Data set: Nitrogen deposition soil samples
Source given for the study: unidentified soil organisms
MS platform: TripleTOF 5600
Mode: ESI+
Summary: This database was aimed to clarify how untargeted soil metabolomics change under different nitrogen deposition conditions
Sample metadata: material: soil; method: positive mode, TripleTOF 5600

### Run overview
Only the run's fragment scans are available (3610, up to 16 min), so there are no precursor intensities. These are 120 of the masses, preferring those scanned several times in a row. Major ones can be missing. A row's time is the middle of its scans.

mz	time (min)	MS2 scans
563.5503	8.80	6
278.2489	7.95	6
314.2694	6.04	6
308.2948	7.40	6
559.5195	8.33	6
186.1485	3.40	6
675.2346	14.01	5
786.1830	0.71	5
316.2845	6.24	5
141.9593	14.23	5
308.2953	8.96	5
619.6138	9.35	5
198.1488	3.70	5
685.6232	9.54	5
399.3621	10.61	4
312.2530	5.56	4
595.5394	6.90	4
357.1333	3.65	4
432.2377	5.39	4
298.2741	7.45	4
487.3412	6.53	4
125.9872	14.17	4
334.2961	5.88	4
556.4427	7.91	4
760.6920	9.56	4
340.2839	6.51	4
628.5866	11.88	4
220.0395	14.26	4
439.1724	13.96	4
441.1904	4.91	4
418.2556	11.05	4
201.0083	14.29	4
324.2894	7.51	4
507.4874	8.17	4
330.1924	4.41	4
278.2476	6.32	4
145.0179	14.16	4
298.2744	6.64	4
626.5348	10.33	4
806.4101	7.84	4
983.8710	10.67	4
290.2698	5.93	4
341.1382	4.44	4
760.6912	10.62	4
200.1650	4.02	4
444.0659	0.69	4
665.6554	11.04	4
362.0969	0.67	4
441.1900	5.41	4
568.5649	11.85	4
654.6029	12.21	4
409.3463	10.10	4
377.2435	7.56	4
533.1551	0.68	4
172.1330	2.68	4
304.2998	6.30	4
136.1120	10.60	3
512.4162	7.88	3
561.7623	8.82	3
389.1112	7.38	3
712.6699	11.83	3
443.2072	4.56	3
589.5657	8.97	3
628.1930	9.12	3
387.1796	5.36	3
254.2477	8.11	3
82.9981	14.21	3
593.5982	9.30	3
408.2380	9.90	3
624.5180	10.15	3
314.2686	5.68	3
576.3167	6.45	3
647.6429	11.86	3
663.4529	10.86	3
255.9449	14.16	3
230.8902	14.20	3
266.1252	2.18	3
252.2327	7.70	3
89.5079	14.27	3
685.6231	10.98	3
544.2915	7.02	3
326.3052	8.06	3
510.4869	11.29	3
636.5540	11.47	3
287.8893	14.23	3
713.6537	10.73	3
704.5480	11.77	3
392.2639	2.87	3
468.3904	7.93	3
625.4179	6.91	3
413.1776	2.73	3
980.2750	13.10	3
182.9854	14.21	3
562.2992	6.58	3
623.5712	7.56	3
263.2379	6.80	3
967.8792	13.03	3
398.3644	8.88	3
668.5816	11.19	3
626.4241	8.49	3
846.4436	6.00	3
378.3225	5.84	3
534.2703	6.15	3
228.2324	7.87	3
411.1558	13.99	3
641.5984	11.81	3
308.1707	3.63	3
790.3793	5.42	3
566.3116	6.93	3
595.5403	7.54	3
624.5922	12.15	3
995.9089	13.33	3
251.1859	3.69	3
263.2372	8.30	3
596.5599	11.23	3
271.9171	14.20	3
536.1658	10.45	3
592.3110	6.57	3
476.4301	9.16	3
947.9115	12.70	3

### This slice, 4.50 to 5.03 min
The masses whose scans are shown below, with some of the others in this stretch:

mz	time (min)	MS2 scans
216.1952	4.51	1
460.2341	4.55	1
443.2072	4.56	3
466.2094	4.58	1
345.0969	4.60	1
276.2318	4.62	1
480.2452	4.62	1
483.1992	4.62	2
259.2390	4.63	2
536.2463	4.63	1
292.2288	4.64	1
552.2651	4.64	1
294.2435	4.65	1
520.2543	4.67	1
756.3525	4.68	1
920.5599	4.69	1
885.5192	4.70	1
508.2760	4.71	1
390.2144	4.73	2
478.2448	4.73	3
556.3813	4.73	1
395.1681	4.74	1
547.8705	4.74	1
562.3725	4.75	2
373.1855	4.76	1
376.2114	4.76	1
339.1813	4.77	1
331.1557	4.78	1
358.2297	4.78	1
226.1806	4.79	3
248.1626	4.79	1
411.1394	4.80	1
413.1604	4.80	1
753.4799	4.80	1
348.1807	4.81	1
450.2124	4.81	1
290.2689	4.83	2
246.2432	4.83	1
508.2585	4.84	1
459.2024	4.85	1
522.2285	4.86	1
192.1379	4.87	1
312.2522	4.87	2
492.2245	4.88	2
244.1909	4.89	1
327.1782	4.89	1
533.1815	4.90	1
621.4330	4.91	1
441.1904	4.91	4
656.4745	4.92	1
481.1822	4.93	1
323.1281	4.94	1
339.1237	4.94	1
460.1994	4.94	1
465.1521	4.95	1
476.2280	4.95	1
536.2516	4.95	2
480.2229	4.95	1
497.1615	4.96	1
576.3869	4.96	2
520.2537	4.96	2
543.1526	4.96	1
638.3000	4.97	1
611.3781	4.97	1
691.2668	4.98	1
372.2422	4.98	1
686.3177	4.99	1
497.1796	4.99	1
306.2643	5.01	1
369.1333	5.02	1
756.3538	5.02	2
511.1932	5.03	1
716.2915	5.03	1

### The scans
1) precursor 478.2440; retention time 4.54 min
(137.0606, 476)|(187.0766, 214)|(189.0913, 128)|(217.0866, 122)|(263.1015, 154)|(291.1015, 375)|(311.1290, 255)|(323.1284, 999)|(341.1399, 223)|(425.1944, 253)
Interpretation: Ion C25H36NO8+, likely [M+NH4]+ of C25H32O8; structure open. Much of the strong signal is not assigned to this ion.

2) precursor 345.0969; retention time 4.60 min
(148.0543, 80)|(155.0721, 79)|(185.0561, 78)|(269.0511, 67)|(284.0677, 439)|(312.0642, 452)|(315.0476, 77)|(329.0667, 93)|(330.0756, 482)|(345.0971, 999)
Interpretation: Ion C18H17O7+, likely [M+H]+ of C18H16O7; structure open. Likely class: Flavonoids.
Ranked candidates for C18H16O7 [M+H]+: Cirsilineol, COc1cc(-c2cc(=O)c3c(O)c(OC)c(OC)cc3o2)ccc1O (50%) | Eupatorin, COc1ccc(-c2cc(=O)c3c(O)c(OC)c(OC)cc3o2)cc1O (31%) | none of these (19%)
Peak formulas, by exact mass: 315.0476 C16H11O7+ | 329.0667 C17H13O7+ | 345.0971 precursor

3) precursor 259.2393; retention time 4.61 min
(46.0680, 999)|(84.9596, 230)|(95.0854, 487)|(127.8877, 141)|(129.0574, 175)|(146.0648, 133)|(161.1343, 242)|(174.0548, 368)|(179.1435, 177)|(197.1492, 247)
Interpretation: Fragments with one fitting formula: 95.0854 C7H11+.

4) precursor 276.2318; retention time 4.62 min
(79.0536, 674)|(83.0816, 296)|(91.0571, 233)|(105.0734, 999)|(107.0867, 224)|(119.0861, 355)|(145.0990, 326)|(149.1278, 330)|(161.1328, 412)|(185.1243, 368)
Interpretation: Fragments with one fitting formula: 161.1328 C12H17+, 119.0861 C9H11+, 107.0867 C8H11+.

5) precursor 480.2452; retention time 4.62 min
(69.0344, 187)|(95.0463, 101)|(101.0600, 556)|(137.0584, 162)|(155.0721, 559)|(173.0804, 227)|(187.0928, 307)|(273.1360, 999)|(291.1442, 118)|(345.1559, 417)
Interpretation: The ion is C21H38NO11+. Likely class: Carboxylic acids and derivatives. This scan alone may not settle the call.
Peak formulas, by exact mass: 69.0344 C4H5O+ | 101.0600 C5H9O2+ | 137.0584 C8H9O2+ | 173.0804 C8H13O4+ | 291.1442 C13H23O7+ | 345.1559 C16H25O8+

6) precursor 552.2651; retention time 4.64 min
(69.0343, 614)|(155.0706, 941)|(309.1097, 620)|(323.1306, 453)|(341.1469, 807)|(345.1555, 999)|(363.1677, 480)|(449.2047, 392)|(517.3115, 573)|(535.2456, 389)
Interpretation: The ion is C24H42NO13+. Likely class: Carboxylic acids and derivatives. This scan alone may not settle the call.
Peak formulas, by exact mass: 69.0343 C4H5O+ | 155.0706 C8H11O3+ | 323.1306 C13H23O9+ | 345.1555 C16H25O8+ | 363.1677 C16H27O9+

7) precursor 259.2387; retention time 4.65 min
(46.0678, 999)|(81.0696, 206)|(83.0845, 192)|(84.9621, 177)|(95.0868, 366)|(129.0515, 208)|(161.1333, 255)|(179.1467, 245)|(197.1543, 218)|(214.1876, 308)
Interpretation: Fragments with one fitting formula: 95.0868 C7H11+, 83.0845 C6H11+.

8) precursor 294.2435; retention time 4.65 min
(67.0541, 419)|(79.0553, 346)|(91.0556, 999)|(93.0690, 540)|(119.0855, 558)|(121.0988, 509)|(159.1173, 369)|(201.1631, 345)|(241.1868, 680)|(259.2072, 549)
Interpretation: Ion C18H32NO2+, likely [M+NH4]+ of C18H28O2; structure open.
Ranked candidates for C18H28O2 [M+NH4]+: 19 norandrosterone, CC12CCC3C4CCC(O)CC4CCC3C1CCC2=O (48%) | CC12CCC3CC4CC(O)CCC4CC3C1CC(=O)C2 (7%) | CC12CCC3C(CCC4CC(=O)CC43C)C1CCC2O (6%) | CC12CCC(O)CC1CCC1C3CCC(=O)C3CCC12 (5%) | CC12CCC3C(CCC4(C)C(O)CCC34)C1CCC2=O (5%) | none of these (29%)
Peak formulas, by exact mass: 67.0541 C5H7+ | 79.0553 C6H7+ | 91.0556 C7H7+ | 93.0690 C7H9+ | 119.0855 C9H11+ | 159.1173 C12H15+ | 201.1631 C15H21+ | 259.2072 C18H27O+

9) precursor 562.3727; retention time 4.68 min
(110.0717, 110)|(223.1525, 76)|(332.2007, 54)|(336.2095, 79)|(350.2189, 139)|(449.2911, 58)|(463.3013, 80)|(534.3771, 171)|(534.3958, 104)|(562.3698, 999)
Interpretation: Ion C28H48N7O5+, likely [M+H]+ of C28H47N7O5; structure open.
Peak formulas, by exact mass: 110.0717 C5H8N3+ | 350.2189 C17H28N5O3+ | 463.3013 C23H39N6O4+ | 534.3771 C27H48N7O4+ | 562.3698 precursor

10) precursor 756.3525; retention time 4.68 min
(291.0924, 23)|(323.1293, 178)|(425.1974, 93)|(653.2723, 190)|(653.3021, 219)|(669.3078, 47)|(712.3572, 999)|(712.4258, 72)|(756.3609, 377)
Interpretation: Candidate ion formulas, none certain: C47H50NO8+, score 0.11.

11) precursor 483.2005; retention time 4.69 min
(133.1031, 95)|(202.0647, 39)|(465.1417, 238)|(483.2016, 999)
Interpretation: The ion is C25H32NaO8+. This ion alone may not settle the call.

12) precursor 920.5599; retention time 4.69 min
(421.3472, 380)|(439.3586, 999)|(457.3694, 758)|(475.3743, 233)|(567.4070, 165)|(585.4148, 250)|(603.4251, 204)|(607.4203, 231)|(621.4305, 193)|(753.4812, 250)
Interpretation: Ion C46H82NO17+, likely [M+NH4]+ of C46H78O17; structure open.
Ranked candidates for C46H78O17 [M+NH4]+: Macrophyllosaponin D, CC(CCC(OC1OCC(O)C(O)C1OC1OCC(O)C(O)C1O)C(C)(C)O)C1CCC2(C)C3C(O)CC4C(C)(C)C(OC5OC(C)C(O)C(O)C5O)CC(O)C45CC35CCC12C (38%) | none of these (62%)
Peak formulas, by exact mass: 421.3472 C30H45O+ | 439.3586 C30H47O2+ | 457.3694 C30H49O3+ | 475.3743 C30H51O4+ | 567.4070 C29H59O10+ | 603.4251 C36H59O7+ | 607.4203 C35H59O8+ | 621.4305 C36H61O8+ | 753.4812 C41H69O12+

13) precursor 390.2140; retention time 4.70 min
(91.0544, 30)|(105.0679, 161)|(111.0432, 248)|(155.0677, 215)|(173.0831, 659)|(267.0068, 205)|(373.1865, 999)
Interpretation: The ion is C18H32NO8+.
Peak formulas, by exact mass: 111.0432 C6H7O2+ | 373.1865 C18H29O8+

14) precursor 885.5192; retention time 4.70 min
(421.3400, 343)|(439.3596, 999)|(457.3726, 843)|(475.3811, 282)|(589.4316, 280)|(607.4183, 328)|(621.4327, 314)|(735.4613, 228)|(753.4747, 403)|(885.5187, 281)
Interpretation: Comes out with scan 12, and the two masses fit one molecule, C46H78O17, as [M+NH4]+ there and [M+H-H2O]+ here. That would make the ion C46H77O16+.
Ranked candidates for C46H78O17 [M+H-H2O]+: Macrophyllosaponin D, CC(CCC(OC1OCC(O)C(O)C1OC1OCC(O)C(O)C1O)C(C)(C)O)C1CCC2(C)C3C(O)CC4C(C)(C)C(OC5OC(C)C(O)C(O)C5O)CC(O)C45CC35CCC12C (15%) | none of these (85%)
Peak formulas, by exact mass: 439.3596 C30H47O2+ | 475.3811 C30H51O4+ | 589.4316 C32H61O9+ | 607.4183 C35H59O8+ | 621.4327 C36H61O8+ | 735.4613 C41H67O11+ | 753.4747 C41H69O12+ | 885.5187 precursor

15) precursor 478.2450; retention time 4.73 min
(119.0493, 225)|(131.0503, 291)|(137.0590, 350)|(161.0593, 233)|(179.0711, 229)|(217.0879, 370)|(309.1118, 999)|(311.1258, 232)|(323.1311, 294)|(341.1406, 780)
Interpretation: The ion is C25H36NO8+. Much of the strong signal is not assigned to this ion.

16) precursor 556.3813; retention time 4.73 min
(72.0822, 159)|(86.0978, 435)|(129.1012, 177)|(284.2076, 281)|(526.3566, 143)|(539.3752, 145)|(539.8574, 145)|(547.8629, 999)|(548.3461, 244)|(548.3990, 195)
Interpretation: Fragments with one fitting formula: 86.0978 C5H12N+, 72.0822 C4H10N+.

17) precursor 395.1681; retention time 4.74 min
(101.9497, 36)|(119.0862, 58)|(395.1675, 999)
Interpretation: Ion C18H28NaO8+, likely [M+Na]+ of C18H28O8; structure open. This ion alone may not settle the call.
Peak formulas, by exact mass: 119.0862 C9H11+ | 395.1675 precursor

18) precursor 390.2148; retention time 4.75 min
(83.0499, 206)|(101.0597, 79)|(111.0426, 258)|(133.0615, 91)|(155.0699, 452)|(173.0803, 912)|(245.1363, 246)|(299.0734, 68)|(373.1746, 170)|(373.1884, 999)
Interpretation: Appears at about the same time as scan 17, and together they fit one molecule, C18H28O8, as [M+Na]+ there and [M+NH4]+ here. That would make the ion C18H32NO8+.
Ranked candidates for C18H28O8 [M+NH4]+: O=C1CCCCC(=O)OCCOC(=O)CCCCC(=O)OCCCCO1 (in silico) (10%) | none of these (90%)
Peak formulas, by exact mass: 83.0499 C5H7O+ | 101.0597 C5H9O2+ | 111.0426 C6H7O2+ | 155.0699 C8H11O3+ | 173.0803 C8H13O4+ | 245.1363 C12H21O5+ | 373.1884 C18H29O8+

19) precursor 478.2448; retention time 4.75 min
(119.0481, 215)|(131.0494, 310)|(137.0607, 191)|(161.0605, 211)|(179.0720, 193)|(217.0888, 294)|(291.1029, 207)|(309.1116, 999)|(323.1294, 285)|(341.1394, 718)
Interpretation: The ion is C25H36NO8+. Much of the strong signal is not assigned to this ion.

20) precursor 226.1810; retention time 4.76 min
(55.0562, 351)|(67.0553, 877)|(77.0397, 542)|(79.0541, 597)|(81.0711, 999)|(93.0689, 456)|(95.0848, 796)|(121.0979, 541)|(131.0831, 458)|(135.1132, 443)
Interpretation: The ion is C13H24NO2+.
Peak formulas, by exact mass: 67.0553 C5H7+ | 77.0397 C6H5+ | 79.0541 C6H7+ | 81.0711 C6H9+ | 93.0689 C7H9+ | 95.0848 C7H11+

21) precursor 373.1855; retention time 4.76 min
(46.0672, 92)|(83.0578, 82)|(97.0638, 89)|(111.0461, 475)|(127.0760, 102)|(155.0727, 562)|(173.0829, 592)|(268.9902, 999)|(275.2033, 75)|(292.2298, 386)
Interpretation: Appears at about the same time as scan 17, and together they fit one molecule, C18H28O8, as [M+Na]+ there and [M+H]+ here. That would make the ion C18H29O8+.

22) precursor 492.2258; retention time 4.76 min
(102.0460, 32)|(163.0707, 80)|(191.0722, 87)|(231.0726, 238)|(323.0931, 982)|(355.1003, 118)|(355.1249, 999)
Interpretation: The ion is C25H34NO9+.
Peak formulas, by exact mass: 231.0726 C6H15O9+ | 355.1003 C16H19O9+

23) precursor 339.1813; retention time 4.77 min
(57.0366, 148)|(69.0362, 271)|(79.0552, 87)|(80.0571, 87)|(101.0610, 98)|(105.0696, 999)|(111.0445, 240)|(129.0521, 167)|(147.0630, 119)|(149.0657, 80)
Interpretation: Fragments with one fitting formula: 101.0610 C5H9O2+, 79.0552 C6H7+.

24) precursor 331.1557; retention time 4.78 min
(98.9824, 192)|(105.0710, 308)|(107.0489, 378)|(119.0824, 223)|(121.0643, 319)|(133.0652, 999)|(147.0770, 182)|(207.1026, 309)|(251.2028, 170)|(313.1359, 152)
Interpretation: The ion is C19H23O5+. This scan alone may not settle the call.
Peak formulas, by exact mass: 105.0710 C8H9+ | 107.0489 C7H7O+ | 121.0643 C8H9O+ | 133.0652 C9H9O+ | 207.1026 C12H15O3+

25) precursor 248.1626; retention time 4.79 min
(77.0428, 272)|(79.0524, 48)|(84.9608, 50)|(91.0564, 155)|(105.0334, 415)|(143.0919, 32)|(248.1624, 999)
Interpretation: Best ion formula, uncertain: C15H22NO2+. This scan alone may not settle the call.

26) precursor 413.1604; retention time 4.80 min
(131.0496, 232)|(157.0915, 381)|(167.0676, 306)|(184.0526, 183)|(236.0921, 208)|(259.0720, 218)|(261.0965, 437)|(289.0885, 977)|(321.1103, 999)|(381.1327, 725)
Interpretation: Mass differences fit CH4O to 381.1327.

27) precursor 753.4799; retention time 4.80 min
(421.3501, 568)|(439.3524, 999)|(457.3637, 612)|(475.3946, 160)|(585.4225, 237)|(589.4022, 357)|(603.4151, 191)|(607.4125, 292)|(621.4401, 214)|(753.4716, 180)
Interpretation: Best ion formula, uncertain: C41H69O12+.
Peak formulas, by exact mass: 457.3637 C30H49O3+ | 585.4225 C29H61O11+ | 603.4151 C32H59O10+ | 621.4401 C36H61O8+ | 753.4716 precursor

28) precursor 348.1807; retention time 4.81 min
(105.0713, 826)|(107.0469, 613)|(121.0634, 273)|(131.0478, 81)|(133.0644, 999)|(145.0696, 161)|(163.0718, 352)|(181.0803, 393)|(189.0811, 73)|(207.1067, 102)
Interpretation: Best ion formula, uncertain: C19H26NO5+. This ion alone may not settle the call.
Peak formulas, by exact mass: 105.0713 C8H9+ | 121.0634 C8H9O+ | 131.0478 C9H7O+ | 133.0644 C9H9O+

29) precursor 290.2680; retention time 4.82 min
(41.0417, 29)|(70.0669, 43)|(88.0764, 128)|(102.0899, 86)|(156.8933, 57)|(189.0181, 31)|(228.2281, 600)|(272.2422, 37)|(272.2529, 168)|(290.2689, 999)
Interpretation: The ion is C16H36NO3+. This scan alone may not settle the call.

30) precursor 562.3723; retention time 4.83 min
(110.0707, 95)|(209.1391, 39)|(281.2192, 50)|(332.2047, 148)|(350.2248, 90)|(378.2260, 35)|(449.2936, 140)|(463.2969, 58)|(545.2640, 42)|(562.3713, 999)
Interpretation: Ion C28H48N7O5+, likely [M+H]+ of C28H47N7O5; structure open. This scan alone may not settle the call.
Peak formulas, by exact mass: 110.0707 C5H8N3+ | 281.2192 C11H29N4O4+ | 332.2047 C12H26N7O4+ | 449.2936 C27H37N4O2+ | 562.3713 precursor

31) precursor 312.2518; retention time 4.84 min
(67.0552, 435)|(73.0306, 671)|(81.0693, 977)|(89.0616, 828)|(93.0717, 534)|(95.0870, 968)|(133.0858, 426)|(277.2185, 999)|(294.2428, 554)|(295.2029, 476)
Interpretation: The ion is C16H35NNaO3+. This ion alone may not settle the call.

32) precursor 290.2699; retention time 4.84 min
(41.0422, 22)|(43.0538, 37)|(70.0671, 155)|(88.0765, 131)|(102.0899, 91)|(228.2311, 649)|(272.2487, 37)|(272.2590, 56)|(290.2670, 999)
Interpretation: Ion C16H36NO3+, likely [M+H]+ of C16H35NO3; structure open.
Ranked candidates for C16H35NO3 [M+H]+: N,N-bis(2-hydroxyethyl)dodecan-1-amine oxide, CCCCCCCCCCCC[N+]([O-])(CCO)CCO (23%) | 2-[decyl-[2-(2-hydroxyethoxy)ethyl]amino]ethanol, CCCCCCCCCCN(CCO)CCOCCO (21%) | 1-[bis(2-hydroxyethyl)amino]dodecan-2-ol, CCCCCCCCCCC(O)CN(CCO)CCO (5%) | none of these (51%)
Peak formulas, by exact mass: 43.0538 C3H7+ | 88.0765 C4H10NO+ | 102.0899 C5H12NO+ | 228.2311 C14H30NO+ | 272.2590 C16H34NO2+ | 290.2670 precursor

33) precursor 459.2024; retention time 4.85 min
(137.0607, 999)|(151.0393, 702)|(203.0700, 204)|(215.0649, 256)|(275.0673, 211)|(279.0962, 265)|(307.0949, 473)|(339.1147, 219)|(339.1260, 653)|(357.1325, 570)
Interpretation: Best ion formula, uncertain: C25H31O8+. This ion alone may not settle the call.
Peak formulas, by exact mass: 137.0607 C8H9O2+ | 151.0393 C8H7O3+ | 203.0700 C12H11O3+ | 357.1325 C20H21O6+

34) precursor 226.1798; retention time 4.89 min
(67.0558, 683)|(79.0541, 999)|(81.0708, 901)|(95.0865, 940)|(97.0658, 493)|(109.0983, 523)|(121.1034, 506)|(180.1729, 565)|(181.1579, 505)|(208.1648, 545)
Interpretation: The ion is C13H24NO2+.
Peak formulas, by exact mass: 79.0541 C6H7+ | 81.0708 C6H9+ | 95.0865 C7H11+ | 97.0658 C6H9O+ | 181.1579 C12H21O+

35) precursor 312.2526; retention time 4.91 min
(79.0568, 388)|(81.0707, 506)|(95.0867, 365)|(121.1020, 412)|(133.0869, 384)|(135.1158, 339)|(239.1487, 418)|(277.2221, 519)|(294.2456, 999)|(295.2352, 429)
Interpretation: Comes out with scan 32, and the two masses fit one molecule, C16H35NO3, as [M+H]+ there and [M+Na]+ here. Going by this scan only: The ion is C18H34NO3+.
Peak formulas, by exact mass: 81.0707 C6H9+ | 95.0867 C7H11+ | 121.1020 C9H13+ | 135.1158 C10H15+

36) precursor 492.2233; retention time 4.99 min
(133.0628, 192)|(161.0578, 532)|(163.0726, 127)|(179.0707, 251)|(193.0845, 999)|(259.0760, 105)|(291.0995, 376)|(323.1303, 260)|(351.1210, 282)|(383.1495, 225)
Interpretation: Best ion formula, uncertain: C25H34NO9+. This scan alone may not settle the call.
Peak formulas, by exact mass: 179.0707 C10H11O3+ | 193.0845 C11H13O3+ | 259.0760 C18H11O2+ | 383.1495 C22H23O6+

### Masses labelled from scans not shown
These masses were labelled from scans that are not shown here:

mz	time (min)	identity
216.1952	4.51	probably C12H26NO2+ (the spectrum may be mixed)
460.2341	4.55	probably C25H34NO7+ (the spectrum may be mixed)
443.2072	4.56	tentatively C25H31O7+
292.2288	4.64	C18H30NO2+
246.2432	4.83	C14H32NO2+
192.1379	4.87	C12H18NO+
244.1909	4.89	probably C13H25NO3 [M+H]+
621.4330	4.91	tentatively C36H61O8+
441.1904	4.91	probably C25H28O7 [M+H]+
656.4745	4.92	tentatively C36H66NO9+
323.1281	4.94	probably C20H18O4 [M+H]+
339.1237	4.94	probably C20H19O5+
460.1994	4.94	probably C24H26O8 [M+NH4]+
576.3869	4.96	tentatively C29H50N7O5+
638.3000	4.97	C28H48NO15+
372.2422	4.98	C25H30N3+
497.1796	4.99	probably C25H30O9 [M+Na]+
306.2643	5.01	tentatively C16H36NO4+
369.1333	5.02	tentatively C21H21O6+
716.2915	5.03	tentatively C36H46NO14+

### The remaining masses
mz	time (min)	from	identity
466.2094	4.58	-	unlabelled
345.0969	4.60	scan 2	probably C18H16O7 [M+H]+
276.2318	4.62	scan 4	unlabelled
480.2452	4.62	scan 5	probably C21H38NO11+
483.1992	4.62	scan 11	probably C25H32NaO8+
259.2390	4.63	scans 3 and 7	unlabelled
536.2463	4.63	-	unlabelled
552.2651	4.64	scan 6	probably C24H42NO13+
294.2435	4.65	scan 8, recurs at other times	probably C18H28O2 [M+NH4]+ (perhaps background, or a peak's tail)
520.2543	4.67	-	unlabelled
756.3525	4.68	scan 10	unlabelled
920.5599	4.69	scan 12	probably C46H78O17 [M+NH4]+
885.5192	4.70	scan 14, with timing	probably [M+H-H2O]+ of the molecule that gives 920.5599 (C46H78O17)
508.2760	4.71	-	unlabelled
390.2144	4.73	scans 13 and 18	probably C18H28O8 [M+NH4]+
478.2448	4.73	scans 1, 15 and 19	probably C25H32O8 [M+NH4]+ (the spectrum may be mixed)
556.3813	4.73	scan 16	unlabelled
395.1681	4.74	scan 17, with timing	probably [M+Na]+ of the molecule that gives 390.2144 (C18H28O8)
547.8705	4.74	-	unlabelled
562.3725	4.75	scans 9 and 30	probably C28H47N7O5 [M+H]+
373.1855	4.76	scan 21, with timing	probably [M+H]+ of the molecule that gives 390.2144 (C18H28O8)
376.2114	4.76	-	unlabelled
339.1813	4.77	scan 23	unlabelled
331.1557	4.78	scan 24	probably C19H23O5+
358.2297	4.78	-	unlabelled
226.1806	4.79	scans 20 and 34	C13H24NO2+
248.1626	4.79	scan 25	tentatively C15H22NO2+
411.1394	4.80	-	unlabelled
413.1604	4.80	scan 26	unlabelled
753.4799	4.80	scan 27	tentatively C41H69O12+
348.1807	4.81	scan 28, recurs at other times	tentatively C19H26NO5+ (perhaps background, or a peak's tail)
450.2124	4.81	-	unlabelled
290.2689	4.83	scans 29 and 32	probably C16H35NO3 [M+H]+
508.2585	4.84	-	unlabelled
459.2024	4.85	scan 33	tentatively C25H31O8+
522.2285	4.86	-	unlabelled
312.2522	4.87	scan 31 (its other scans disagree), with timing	probably [M+Na]+ of the molecule that gives 290.2689 (C16H35NO3)
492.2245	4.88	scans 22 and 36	C25H34NO9+
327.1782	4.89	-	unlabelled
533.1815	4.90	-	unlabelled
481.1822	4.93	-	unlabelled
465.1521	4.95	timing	probably [M+Na]+ of the molecule that gives 460.1994 (C24H26O8)
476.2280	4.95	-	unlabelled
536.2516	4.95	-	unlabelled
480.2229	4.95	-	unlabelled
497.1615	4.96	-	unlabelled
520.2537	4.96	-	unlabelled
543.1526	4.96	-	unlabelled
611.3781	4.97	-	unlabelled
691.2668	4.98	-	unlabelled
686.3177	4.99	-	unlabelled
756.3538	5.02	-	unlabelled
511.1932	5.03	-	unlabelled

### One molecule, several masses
- At 4.69 min, 2 masses probably come from one molecule, C46H78O17: 920.5599 [M+NH4]+ and 885.5192 [M+H-H2O]+.
- At 4.73 min, 3 masses probably come from one molecule, C18H28O8: 390.2144 [M+NH4]+, 373.1855 [M+H]+ and 395.1681 [M+Na]+.
- At 4.83 min, 2 masses probably come from one molecule, C16H35NO3: 290.2689 [M+H]+ and 312.2522 [M+Na]+.
- At 4.94 min, 2 masses probably come from one molecule, C24H26O8: 460.1994 [M+NH4]+ and 465.1521 [M+Na]+.